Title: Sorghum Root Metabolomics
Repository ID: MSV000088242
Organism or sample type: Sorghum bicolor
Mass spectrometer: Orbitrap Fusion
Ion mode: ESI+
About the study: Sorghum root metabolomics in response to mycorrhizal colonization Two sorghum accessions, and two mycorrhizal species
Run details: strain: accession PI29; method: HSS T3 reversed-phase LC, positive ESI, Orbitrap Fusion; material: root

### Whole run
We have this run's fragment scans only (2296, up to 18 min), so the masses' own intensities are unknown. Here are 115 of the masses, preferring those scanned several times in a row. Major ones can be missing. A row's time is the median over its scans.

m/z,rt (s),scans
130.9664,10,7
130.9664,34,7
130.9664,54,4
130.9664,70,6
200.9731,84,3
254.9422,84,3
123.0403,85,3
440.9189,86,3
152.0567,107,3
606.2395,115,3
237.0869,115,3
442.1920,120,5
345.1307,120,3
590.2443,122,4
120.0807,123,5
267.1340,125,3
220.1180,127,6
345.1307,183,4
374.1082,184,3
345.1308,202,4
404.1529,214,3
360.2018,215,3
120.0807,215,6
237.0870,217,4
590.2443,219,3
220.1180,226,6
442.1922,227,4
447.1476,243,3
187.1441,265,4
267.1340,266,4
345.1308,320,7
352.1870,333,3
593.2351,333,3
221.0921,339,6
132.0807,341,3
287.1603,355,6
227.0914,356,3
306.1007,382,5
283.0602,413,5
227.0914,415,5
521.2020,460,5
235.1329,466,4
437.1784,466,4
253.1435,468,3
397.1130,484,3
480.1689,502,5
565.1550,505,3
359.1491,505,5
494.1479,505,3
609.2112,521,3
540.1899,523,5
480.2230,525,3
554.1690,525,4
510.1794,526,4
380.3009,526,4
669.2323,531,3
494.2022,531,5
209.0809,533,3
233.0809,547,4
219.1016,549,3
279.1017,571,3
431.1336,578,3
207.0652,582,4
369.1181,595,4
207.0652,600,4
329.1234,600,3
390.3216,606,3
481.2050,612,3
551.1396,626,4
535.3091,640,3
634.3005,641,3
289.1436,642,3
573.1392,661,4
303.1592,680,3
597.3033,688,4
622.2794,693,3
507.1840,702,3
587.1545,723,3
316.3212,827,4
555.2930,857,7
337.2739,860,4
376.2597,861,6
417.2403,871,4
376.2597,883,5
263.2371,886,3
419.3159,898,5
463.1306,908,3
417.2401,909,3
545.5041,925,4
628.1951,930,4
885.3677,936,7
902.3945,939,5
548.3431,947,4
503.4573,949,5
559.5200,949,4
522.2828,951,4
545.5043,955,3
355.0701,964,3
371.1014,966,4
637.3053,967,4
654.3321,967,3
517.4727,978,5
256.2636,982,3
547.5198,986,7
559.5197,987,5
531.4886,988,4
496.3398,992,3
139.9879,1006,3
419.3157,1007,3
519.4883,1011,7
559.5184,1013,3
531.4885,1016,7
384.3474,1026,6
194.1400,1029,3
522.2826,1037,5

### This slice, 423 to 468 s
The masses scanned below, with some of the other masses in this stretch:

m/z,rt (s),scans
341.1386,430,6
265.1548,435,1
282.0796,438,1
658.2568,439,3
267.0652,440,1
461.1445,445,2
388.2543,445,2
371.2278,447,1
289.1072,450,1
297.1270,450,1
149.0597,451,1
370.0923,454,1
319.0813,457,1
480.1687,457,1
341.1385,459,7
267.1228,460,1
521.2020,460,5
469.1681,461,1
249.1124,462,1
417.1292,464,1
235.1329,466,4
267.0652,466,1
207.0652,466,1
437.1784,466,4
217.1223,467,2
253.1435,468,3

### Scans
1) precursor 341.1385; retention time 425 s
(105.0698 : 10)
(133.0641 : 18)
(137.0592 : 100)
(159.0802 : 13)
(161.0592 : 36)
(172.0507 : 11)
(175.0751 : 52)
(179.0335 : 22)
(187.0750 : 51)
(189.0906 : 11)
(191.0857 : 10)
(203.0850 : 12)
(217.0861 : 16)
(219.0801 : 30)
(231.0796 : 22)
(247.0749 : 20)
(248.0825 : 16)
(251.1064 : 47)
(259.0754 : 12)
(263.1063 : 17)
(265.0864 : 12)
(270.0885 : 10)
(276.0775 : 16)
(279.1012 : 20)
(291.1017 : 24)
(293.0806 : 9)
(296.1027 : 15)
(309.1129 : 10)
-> Composition C20H21O5+; not identified further.
Assigned peaks: 296.1027: C18H16O4+•; 293.0806: C18H13O4+; 279.1012: C18H15O3+ loss of C2H6O2; 276.0775: C18H12O3+•; 263.1063: C18H15O2+ loss of C2H6O3; 259.0754: C18H11O2+; 251.1064: C17H15O2+ loss of C3H6O3; 248.0825: C17H12O2+•; 247.0749: C17H11O2+; 231.0796: C17H11O+; 219.0801: C16H11O+; 217.0861: C13H13O3+; 203.0850: C16H11+; 191.0857: C15H11+; 189.0906: C12H13O2+; 187.0750: C12H11O2+; 179.0335: C9H7O4+; 175.0751: C11H11O2+; 172.0507: C11H8O2+•; 161.0592: C10H9O2+; 159.0802: C11H11O+; 137.0592: C8H9O2+; 133.0641: C9H9O+; 105.0698: C8H9+

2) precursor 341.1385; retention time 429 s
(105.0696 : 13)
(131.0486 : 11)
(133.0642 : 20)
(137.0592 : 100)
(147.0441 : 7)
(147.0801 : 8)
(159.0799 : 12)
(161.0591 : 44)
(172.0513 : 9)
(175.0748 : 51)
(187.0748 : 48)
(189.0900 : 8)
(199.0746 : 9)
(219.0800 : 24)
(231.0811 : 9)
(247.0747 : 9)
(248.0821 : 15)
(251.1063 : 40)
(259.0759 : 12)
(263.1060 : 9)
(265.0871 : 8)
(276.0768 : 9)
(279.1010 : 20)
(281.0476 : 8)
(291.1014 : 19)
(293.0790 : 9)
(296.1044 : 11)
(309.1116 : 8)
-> Composition C20H21O5+; not identified further.
Assigned peaks: 309.1116: C19H17O4+ loss of CH4O; 293.0790: C18H13O4+; 291.1014: C19H15O3+; 279.1010: C18H15O3+ loss of C2H6O2; 263.1060: C18H15O2+ loss of C2H6O3; 251.1063: C17H15O2+ loss of C3H6O3; 248.0821: C17H12O2+•; 247.0747: C17H11O2+; 219.0800: C16H11O+; 199.0746: C13H11O2+; 189.0900: C12H13O2+; 187.0748: C12H11O2+; 175.0748: C11H11O2+; 161.0591: C10H9O2+; 159.0799: C11H11O+; 147.0801: C10H11O+; 147.0441: C9H7O2+; 137.0592: C8H9O2+; 133.0642: C9H9O+; 131.0486: C9H7O+; 105.0696: C8H9+

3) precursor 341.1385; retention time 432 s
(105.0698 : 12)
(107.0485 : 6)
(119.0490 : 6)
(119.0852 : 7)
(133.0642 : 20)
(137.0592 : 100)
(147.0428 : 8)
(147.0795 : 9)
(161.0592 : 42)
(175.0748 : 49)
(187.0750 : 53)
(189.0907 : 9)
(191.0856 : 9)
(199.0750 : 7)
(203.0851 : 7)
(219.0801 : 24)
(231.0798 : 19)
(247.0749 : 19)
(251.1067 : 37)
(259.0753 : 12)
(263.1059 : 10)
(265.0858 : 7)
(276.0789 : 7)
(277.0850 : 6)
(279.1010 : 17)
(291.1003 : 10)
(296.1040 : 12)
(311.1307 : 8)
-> Composition C20H21O5+; not identified further.
Assigned peaks: 296.1040: C18H16O4+•; 291.1003: C19H15O3+; 279.1010: C18H15O3+ loss of C2H6O2; 277.0850: C18H13O3+; 265.0858: C17H13O3+ loss of C3H8O2; 263.1059: C18H15O2+ loss of C2H6O3; 259.0753: C18H11O2+; 251.1067: C17H15O2+ loss of C3H6O3; 247.0749: C17H11O2+; 231.0798: C17H11O+; 219.0801: C16H11O+; 203.0851: C16H11+; 199.0750: C13H11O2+; 191.0856: C15H11+; 189.0907: C12H13O2+; 187.0750: C12H11O2+; 175.0748: C11H11O2+; 161.0592: C10H9O2+; 147.0795: C10H11O+; 147.0428: C9H7O2+; 137.0592: C8H9O2+; 133.0642: C9H9O+; 119.0852: C9H11+; 119.0490: C8H7O+; 107.0485: C7H7O+; 105.0698: C8H9+

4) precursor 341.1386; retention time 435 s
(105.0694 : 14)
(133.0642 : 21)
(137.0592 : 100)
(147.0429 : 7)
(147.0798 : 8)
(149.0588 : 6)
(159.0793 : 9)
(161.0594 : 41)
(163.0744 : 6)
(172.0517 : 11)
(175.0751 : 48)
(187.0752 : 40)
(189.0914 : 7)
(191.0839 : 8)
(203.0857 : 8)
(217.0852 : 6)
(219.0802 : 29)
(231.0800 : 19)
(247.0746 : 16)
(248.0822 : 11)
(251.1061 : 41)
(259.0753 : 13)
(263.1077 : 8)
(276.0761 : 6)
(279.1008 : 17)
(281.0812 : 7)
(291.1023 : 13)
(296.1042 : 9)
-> Composition C20H21O5+; not identified further.
Assigned peaks: 279.1008: C18H15O3+ loss of C2H6O2; 259.0753: C18H11O2+; 251.1061: C17H15O2+ loss of C3H6O3; 248.0822: C17H12O2+•; 247.0746: C17H11O2+; 231.0800: C17H11O+; 219.0802: C16H11O+; 217.0852: C13H13O3+; 203.0857: C16H11+; 191.0839: C15H11+; 187.0752: C12H11O2+; 175.0751: C11H11O2+; 172.0517: C11H8O2+•; 163.0744: C10H11O2+; 161.0594: C10H9O2+; 159.0793: C11H11O+; 149.0588: C9H9O2+; 147.0798: C10H11O+; 147.0429: C9H7O2+; 137.0592: C8H9O2+; 133.0642: C9H9O+; 105.0694: C8H9+

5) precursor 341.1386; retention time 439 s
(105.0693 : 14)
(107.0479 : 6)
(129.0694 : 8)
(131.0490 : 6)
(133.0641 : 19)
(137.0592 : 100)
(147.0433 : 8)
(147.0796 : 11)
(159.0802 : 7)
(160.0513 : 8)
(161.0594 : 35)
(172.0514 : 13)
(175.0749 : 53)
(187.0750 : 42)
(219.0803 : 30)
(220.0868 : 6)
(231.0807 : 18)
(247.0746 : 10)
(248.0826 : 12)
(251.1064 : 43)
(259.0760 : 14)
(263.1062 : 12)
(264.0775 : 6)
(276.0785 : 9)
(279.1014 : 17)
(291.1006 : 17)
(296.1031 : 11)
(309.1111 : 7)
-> Composition C20H21O5+; not identified further.
Assigned peaks: 309.1111: C19H17O4+ loss of CH4O; 296.1031: C18H16O4+•; 291.1006: C19H15O3+; 279.1014: C18H15O3+ loss of C2H6O2; 263.1062: C18H15O2+ loss of C2H6O3; 251.1064: C17H15O2+ loss of C3H6O3; 248.0826: C17H12O2+•; 247.0746: C17H11O2+; 219.0803: C16H11O+; 187.0750: C12H11O2+; 175.0749: C11H11O2+; 172.0514: C11H8O2+•; 161.0594: C10H9O2+; 159.0802: C11H11O+; 147.0796: C10H11O+; 147.0433: C9H7O2+; 137.0592: C8H9O2+; 133.0641: C9H9O+; 131.0490: C9H7O+; 129.0694: C10H9+; 107.0479: C7H7O+; 105.0693: C8H9+

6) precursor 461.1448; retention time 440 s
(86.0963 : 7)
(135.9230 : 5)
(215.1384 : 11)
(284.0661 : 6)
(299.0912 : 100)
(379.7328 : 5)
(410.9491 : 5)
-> Ion C23H25O10+, likely [M+H]+ of C23H24O10; structure open. A better scan would help confirm this.
Ranked candidates for C23H24O10 [M+H]+: 6,4'-Dimethoxyisoflavone-7-glucoside, COc1ccc(-c2coc3cc(OC4OC(CO)C(O)C(O)C4O)c(OC)cc3c2=O)cc1 (0.10); COc1ccc(-c2cc(=O)c3cc(OC)c(OC4OC(CO)C(O)C(O)C4O)cc3o2)cc1 (0.03); COc1ccc(-c2coc3cc(OC)c(OC4OC(CO)C(O)C(O)C4O)cc3c2=O)cc1 (0.03); something else (0.84)
Assigned peaks: 299.0912: C17H15O5+

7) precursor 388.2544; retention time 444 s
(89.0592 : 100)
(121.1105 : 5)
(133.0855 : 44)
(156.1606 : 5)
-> Octaethylene glycol, OCCOCCOCCOCCOCCOCCOCCOCCO; C16H34O9, [M+NH4]+. No standard was run.
Ranked candidates for C16H34O9 [M+NH4]+: Octaethylene glycol, OCCOCCOCCOCCOCCOCCOCCOCCO (0.90); something else (0.10)
Assigned peaks: 133.0855: C6H13O3+; 89.0592: C4H9O2+

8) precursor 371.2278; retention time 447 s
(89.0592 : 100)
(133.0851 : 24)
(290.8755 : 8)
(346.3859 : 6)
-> Comes out with scan 7, and together they fit one molecule, C16H34O9, as [M+NH4]+ there and [M+H]+ here. The ion is then C16H35O9+.
Assigned peaks: 133.0851: C6H13O3+; 89.0592: C4H9O2+

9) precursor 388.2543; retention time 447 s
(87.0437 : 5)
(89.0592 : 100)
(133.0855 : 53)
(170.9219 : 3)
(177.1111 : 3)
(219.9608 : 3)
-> Octaethylene glycol, OCCOCCOCCOCCOCCOCCOCCOCCO; C16H34O9, [M+NH4]+. No standard was run. Class: Organooxygen compounds.
Ranked candidates for C16H34O9 [M+NH4]+: Octaethylene glycol, OCCOCCOCCOCCOCCOCCOCCOCCO (0.91); something else (0.09)
Assigned peaks: 133.0855: C6H13O3+; 89.0592: C4H9O2+; 87.0437: C4H7O2+

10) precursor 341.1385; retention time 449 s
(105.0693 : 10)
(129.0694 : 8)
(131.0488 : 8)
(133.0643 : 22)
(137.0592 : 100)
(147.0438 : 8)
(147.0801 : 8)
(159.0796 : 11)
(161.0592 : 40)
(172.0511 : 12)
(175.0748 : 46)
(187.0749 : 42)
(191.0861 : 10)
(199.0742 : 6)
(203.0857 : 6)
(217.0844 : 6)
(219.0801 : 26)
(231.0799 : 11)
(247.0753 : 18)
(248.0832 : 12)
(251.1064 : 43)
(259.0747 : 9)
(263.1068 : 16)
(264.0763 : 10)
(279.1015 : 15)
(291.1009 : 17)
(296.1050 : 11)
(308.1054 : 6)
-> Composition C20H21O5+; not identified further.
Ranked candidates for C20H22O6 [M+H-H2O]+: Dehydrodiconiferyl alcohol, COc1cc(C2Oc3c(OC)cc(C=CCO)cc3C2CO)ccc1O (0.09); COc1cc(C2Oc3cc(C=CCO)cc(OC)c3C2CO)ccc1O (0.03); something else (0.88)
Assigned peaks: 291.1009: C19H15O3+; 279.1015: C18H15O3+ loss of C2H6O2; 259.0747: C18H11O2+; 251.1064: C17H15O2+ loss of C3H6O3; 248.0832: C17H12O2+•; 247.0753: C17H11O2+; 231.0799: C17H11O+; 219.0801: C16H11O+; 217.0844: C13H13O3+; 203.0857: C16H11+; 199.0742: C13H11O2+; 187.0749: C12H11O2+; 175.0748: C11H11O2+; 172.0511: C11H8O2+•; 161.0592: C10H9O2+; 159.0796: C11H11O+; 147.0801: C10H11O+; 147.0438: C9H7O2+; 137.0592: C8H9O2+; 133.0643: C9H9O+; 131.0488: C9H7O+; 129.0694: C10H9+; 105.0693: C8H9+

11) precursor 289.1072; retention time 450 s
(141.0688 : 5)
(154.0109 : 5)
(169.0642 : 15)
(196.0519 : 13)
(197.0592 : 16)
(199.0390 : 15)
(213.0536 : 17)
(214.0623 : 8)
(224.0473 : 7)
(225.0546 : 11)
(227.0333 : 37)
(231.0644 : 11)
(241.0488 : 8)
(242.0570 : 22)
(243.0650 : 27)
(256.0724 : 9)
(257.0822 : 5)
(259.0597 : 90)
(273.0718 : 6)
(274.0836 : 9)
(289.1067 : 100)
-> Formula C16H16O5, ion [M+H]+. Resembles 5,10-dimethoxy-2,2-dimethylpyrano[3,2-g]chromen-8-one (c1cc2c(OC)c3c(c(OC)c2oc1=O)OC(C)(C)C=C3) but not peak for peak; possibly an isomer. Compound class: Phenylpropanoids and polyketides / Coumarins and derivatives.
Assigned peaks: 289.1067: C16H17O5+ (precursor); 259.0597: C14H11O5+ loss of C2H6; 243.0650: C14H11O4+ loss of C2H6O; 242.0570: C14H10O4+•; 241.0488: C14H9O4+; 231.0644: C13H11O4+ loss of C3H6O; 225.0546: C14H9O3+; 213.0536: C13H9O3+ loss of C3H8O2; 197.0592: C13H9O2+ loss of C3H8O3; 169.0642: C12H9O+; 141.0688: C11H9+

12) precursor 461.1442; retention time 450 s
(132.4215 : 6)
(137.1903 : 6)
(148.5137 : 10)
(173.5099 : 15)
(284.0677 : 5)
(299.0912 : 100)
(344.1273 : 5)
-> Composition C23H25O10+; not identified further.
Ranked candidates for C23H24O10 [M+H]+: 6,4'-Dimethoxyisoflavone-7-glucoside, COc1ccc(-c2coc3cc(OC4OC(CO)C(O)C(O)C4O)c(OC)cc3c2=O)cc1 (0.16); Andrographidine C, COc1cc(OC2OC(CO)C(O)C(O)C2O)c2c(=O)cc(-c3ccccc3)oc2c1OC (0.03); CCOc1cc(O)c2c(=O)c(-c3ccc(OC4OC(CO)C(O)C(O)C4O)cc3)coc2c1 (0.03); something else (0.78)
Assigned peaks: 299.0912: C17H15O5+

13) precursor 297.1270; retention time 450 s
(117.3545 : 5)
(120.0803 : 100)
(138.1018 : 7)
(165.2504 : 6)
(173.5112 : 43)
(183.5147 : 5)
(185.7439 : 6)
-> [M+H]+ of C14H20N2O3S; probably H-Phe-Met-OH, CSCCC(NC(=O)C(N)Cc1ccccc1)C(=O)O or a near isomer. Class: Carboxylic acids and derivatives. A better scan would help confirm this.
Assigned peaks: 120.0803: C8H10N+

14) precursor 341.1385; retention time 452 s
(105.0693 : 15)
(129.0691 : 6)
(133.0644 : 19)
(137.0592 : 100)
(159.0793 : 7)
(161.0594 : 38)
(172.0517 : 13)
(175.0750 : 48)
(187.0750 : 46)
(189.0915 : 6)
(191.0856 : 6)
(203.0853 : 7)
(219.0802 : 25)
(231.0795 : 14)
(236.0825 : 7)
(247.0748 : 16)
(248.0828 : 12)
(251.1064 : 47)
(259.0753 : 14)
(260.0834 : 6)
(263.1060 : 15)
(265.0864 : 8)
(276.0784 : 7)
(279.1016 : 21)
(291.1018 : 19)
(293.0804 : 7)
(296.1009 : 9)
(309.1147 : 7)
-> Composition C20H21O5+; not identified further.
Ranked candidates for C20H22O6 [M+H-H2O]+: Dehydrodiconiferyl alcohol, COc1cc(C2Oc3c(OC)cc(C=CCO)cc3C2CO)ccc1O (0.09); COc1cc(C2Oc3cc(C=CCO)cc(OC)c3C2CO)ccc1O (0.03); something else (0.88)
Assigned peaks: 293.0804: C18H13O4+; 279.1016: C18H15O3+ loss of C2H6O2; 263.1060: C18H15O2+ loss of C2H6O3; 259.0753: C18H11O2+; 251.1064: C17H15O2+ loss of C3H6O3; 248.0828: C17H12O2+•; 247.0748: C17H11O2+; 231.0795: C17H11O+; 219.0802: C16H11O+; 203.0853: C16H11+; 191.0856: C15H11+; 187.0750: C12H11O2+; 175.0750: C11H11O2+; 172.0517: C11H8O2+•; 161.0594: C10H9O2+; 159.0793: C11H11O+; 137.0592: C8H9O2+; 133.0644: C9H9O+; 129.0691: C10H9+; 105.0693: C8H9+

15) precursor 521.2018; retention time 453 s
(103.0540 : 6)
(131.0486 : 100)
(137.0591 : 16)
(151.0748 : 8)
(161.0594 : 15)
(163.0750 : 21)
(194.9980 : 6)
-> Composition C26H33O11+; not identified further.
Assigned peaks: 163.0750: C10H11O2+; 161.0594: C10H9O2+; 151.0748: C9H11O2+; 137.0591: C8H9O2+; 131.0486: C9H7O+; 103.0540: C8H7+

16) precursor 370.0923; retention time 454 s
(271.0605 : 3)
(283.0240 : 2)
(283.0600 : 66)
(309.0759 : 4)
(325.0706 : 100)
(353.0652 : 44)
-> Composition C19H16NO7+; not identified further.
Assigned peaks: 353.0652: C19H13O7+ loss of NH3; 283.0600: C16H11O5+ loss of C3H5NO2

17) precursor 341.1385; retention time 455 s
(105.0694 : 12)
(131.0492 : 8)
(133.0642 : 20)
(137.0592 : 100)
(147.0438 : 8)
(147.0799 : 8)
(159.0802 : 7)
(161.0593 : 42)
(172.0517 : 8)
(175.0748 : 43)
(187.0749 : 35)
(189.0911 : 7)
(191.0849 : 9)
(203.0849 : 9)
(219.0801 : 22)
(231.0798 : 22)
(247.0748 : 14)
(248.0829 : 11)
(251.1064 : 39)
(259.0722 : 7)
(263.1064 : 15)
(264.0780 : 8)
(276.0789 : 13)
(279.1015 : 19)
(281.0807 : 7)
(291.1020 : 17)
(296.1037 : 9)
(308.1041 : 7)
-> Composition C20H21O5+; not identified further.
Assigned peaks: 281.0807: C17H13O4+ loss of C3H8O; 279.1015: C18H15O3+ loss of C2H6O2; 263.1064: C18H15O2+ loss of C2H6O3; 251.1064: C17H15O2+ loss of C3H6O3; 248.0829: C17H12O2+•; 247.0748: C17H11O2+; 231.0798: C17H11O+; 219.0801: C16H11O+; 203.0849: C16H11+; 191.0849: C15H11+; 189.0911: C12H13O2+; 187.0749: C12H11O2+; 175.0748: C11H11O2+; 161.0593: C10H9O2+; 159.0802: C11H11O+; 147.0799: C10H11O+; 147.0438: C9H7O2+; 137.0592: C8H9O2+; 133.0642: C9H9O+; 131.0492: C9H7O+; 105.0694: C8H9+

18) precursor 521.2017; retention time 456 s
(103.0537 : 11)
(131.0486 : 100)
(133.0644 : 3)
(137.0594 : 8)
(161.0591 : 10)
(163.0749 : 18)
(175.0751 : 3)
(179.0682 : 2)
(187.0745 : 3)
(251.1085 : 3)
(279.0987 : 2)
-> Composition C26H33O11+; not identified further.
Assigned peaks: 163.0749: C10H11O2+; 161.0591: C10H9O2+; 137.0594: C8H9O2+; 131.0486: C9H7O+; 103.0537: C8H7+

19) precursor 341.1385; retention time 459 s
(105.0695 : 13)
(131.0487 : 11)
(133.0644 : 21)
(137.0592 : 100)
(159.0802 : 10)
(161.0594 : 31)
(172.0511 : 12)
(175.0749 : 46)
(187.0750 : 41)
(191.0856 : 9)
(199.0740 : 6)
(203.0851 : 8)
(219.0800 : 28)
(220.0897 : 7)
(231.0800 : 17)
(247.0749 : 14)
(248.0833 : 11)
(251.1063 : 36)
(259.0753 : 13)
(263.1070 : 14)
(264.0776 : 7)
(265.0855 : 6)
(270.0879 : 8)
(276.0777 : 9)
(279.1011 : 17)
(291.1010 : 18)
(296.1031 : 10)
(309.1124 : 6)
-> Composition C20H21O5+; not identified further.
Assigned peaks: 296.1031: C18H16O4+•; 291.1010: C19H15O3+; 279.1011: C18H15O3+ loss of C2H6O2; 265.0855: C17H13O3+ loss of C3H8O2; 259.0753: C18H11O2+; 251.1063: C17H15O2+ loss of C3H6O3; 248.0833: C17H12O2+•; 247.0749: C17H11O2+; 231.0800: C17H11O+; 219.0800: C16H11O+; 203.0851: C16H11+; 199.0740: C13H11O2+; 191.0856: C15H11+; 187.0750: C12H11O2+; 175.0749: C11H11O2+; 172.0511: C11H8O2+•; 161.0594: C10H9O2+; 159.0802: C11H11O+; 137.0592: C8H9O2+; 133.0644: C9H9O+; 131.0487: C9H7O+; 105.0695: C8H9+

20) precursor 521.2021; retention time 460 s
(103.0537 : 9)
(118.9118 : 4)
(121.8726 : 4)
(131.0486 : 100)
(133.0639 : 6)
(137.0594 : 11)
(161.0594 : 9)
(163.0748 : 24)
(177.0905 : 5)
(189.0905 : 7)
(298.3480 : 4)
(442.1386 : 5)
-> Composition C26H33O11+; not identified further.
Assigned peaks: 189.0905: C12H13O2+; 177.0905: C11H13O2+; 163.0748: C10H11O2+; 161.0594: C10H9O2+; 137.0594: C8H9O2+; 133.0639: C9H9O+; 131.0486: C9H7O+; 103.0537: C8H7+

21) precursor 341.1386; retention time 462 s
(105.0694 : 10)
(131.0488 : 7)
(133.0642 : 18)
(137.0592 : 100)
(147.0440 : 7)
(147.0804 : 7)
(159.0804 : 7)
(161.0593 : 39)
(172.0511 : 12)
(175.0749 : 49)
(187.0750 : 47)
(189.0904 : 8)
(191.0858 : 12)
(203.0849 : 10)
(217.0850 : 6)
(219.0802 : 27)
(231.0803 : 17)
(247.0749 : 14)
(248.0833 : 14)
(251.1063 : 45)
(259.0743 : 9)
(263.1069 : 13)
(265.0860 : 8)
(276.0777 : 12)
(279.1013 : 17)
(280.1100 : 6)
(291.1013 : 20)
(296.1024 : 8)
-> Composition C20H21O5+; not identified further.
Assigned peaks: 291.1013: C19H15O3+; 279.1013: C18H15O3+ loss of C2H6O2; 276.0777: C18H12O3+•; 259.0743: C18H11O2+; 251.1063: C17H15O2+ loss of C3H6O3; 248.0833: C17H12O2+•; 247.0749: C17H11O2+; 231.0803: C17H11O+; 219.0802: C16H11O+; 217.0850: C13H13O3+; 203.0849: C16H11+; 191.0858: C15H11+; 189.0904: C12H13O2+; 187.0750: C12H11O2+; 175.0749: C11H11O2+; 172.0511: C11H8O2+•; 161.0593: C10H9O2+; 159.0804: C11H11O+; 147.0804: C10H11O+; 147.0440: C9H7O2+; 137.0592: C8H9O2+; 133.0642: C9H9O+; 131.0488: C9H7O+; 105.0694: C8H9+

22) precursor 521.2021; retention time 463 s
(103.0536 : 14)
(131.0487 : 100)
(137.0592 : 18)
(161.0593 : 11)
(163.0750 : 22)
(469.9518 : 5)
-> Composition C26H33O11+; not identified further.
Assigned peaks: 163.0750: C10H11O2+; 161.0593: C10H9O2+; 137.0592: C8H9O2+; 131.0487: C9H7O+; 103.0536: C8H7+

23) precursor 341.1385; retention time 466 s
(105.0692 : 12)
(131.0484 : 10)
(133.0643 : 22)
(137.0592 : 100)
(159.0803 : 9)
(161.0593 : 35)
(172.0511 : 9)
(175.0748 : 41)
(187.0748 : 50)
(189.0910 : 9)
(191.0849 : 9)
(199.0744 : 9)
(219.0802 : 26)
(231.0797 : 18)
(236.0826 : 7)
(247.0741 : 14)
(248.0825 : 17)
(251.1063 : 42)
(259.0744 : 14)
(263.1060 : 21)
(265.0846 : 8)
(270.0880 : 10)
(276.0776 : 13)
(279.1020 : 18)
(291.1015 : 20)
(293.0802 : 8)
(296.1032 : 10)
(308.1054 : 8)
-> Composition C20H21O5+; not identified further.
Assigned peaks: 296.1032: C18H16O4+•; 293.0802: C18H13O4+; 291.1015: C19H15O3+; 276.0776: C18H12O3+•; 265.0846: C17H13O3+ loss of C3H8O2; 263.1060: C18H15O2+ loss of C2H6O3; 259.0744: C18H11O2+; 251.1063: C17H15O2+ loss of C3H6O3; 248.0825: C17H12O2+•; 247.0741: C17H11O2+; 231.0797: C17H11O+; 219.0802: C16H11O+; 199.0744: C13H11O2+; 191.0849: C15H11+; 189.0910: C12H13O2+; 187.0748: C12H11O2+; 175.0748: C11H11O2+; 161.0593: C10H9O2+; 159.0803: C11H11O+; 137.0592: C8H9O2+; 133.0643: C9H9O+; 131.0484: C9H7O+; 105.0692: C8H9+

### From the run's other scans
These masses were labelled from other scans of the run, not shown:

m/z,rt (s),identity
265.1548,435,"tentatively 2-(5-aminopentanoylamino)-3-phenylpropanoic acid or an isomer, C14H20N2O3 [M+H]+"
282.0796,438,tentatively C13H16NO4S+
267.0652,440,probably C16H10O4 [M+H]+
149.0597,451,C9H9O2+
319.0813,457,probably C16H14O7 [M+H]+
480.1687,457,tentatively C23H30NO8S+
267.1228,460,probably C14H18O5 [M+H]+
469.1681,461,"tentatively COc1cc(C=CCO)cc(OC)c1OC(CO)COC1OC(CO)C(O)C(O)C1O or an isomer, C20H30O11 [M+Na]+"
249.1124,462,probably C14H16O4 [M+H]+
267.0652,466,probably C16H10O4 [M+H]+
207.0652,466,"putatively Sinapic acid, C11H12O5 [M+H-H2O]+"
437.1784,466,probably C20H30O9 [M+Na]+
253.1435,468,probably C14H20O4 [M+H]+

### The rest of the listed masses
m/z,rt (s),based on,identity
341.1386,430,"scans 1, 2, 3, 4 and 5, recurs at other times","C20H21O5+ (perhaps background, or a peak's tail)"
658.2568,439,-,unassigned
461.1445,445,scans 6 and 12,probably C23H24O10 [M+H]+
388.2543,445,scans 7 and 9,"Octaethylene glycol, C16H34O9 [M+NH4]+, usually a lab contaminant"
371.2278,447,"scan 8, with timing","probably [M+H]+ of the molecule that gives 388.2543 (Octaethylene glycol), usually a lab contaminant"
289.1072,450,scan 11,"tentatively 5,10-dimethoxy-2,2-dimethylpyrano[3,2-g]chromen-8-one or an isomer, C16H16O5 [M+H]+"
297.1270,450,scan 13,"likely H-Phe-Met-OH or an isomer, C14H20N2O3S [M+H]+"
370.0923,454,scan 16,C19H16NO7+
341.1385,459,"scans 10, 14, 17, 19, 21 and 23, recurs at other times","C20H21O5+ (perhaps background, or a peak's tail)"
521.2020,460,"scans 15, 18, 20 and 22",C26H33O11+
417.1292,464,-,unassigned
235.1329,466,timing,probably [M+H-H2O]+ of the molecule that gives 253.1435 (C14H20O4)
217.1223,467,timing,probably [M+H-2H2O]+ of the molecule that gives 253.1435 (C14H20O4)

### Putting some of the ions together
- At 445 s, 2 masses probably come from one molecule, Octaethylene glycol (C16H34O9), usually a lab contaminant: 388.2543 [M+NH4]+ and 371.2278 [M+H]+.
- At 468 s, 3 masses probably come from one molecule, C14H20O4: 253.1435 [M+H]+, 235.1329 [M+H-H2O]+ and 217.1223 [M+H-2H2O]+.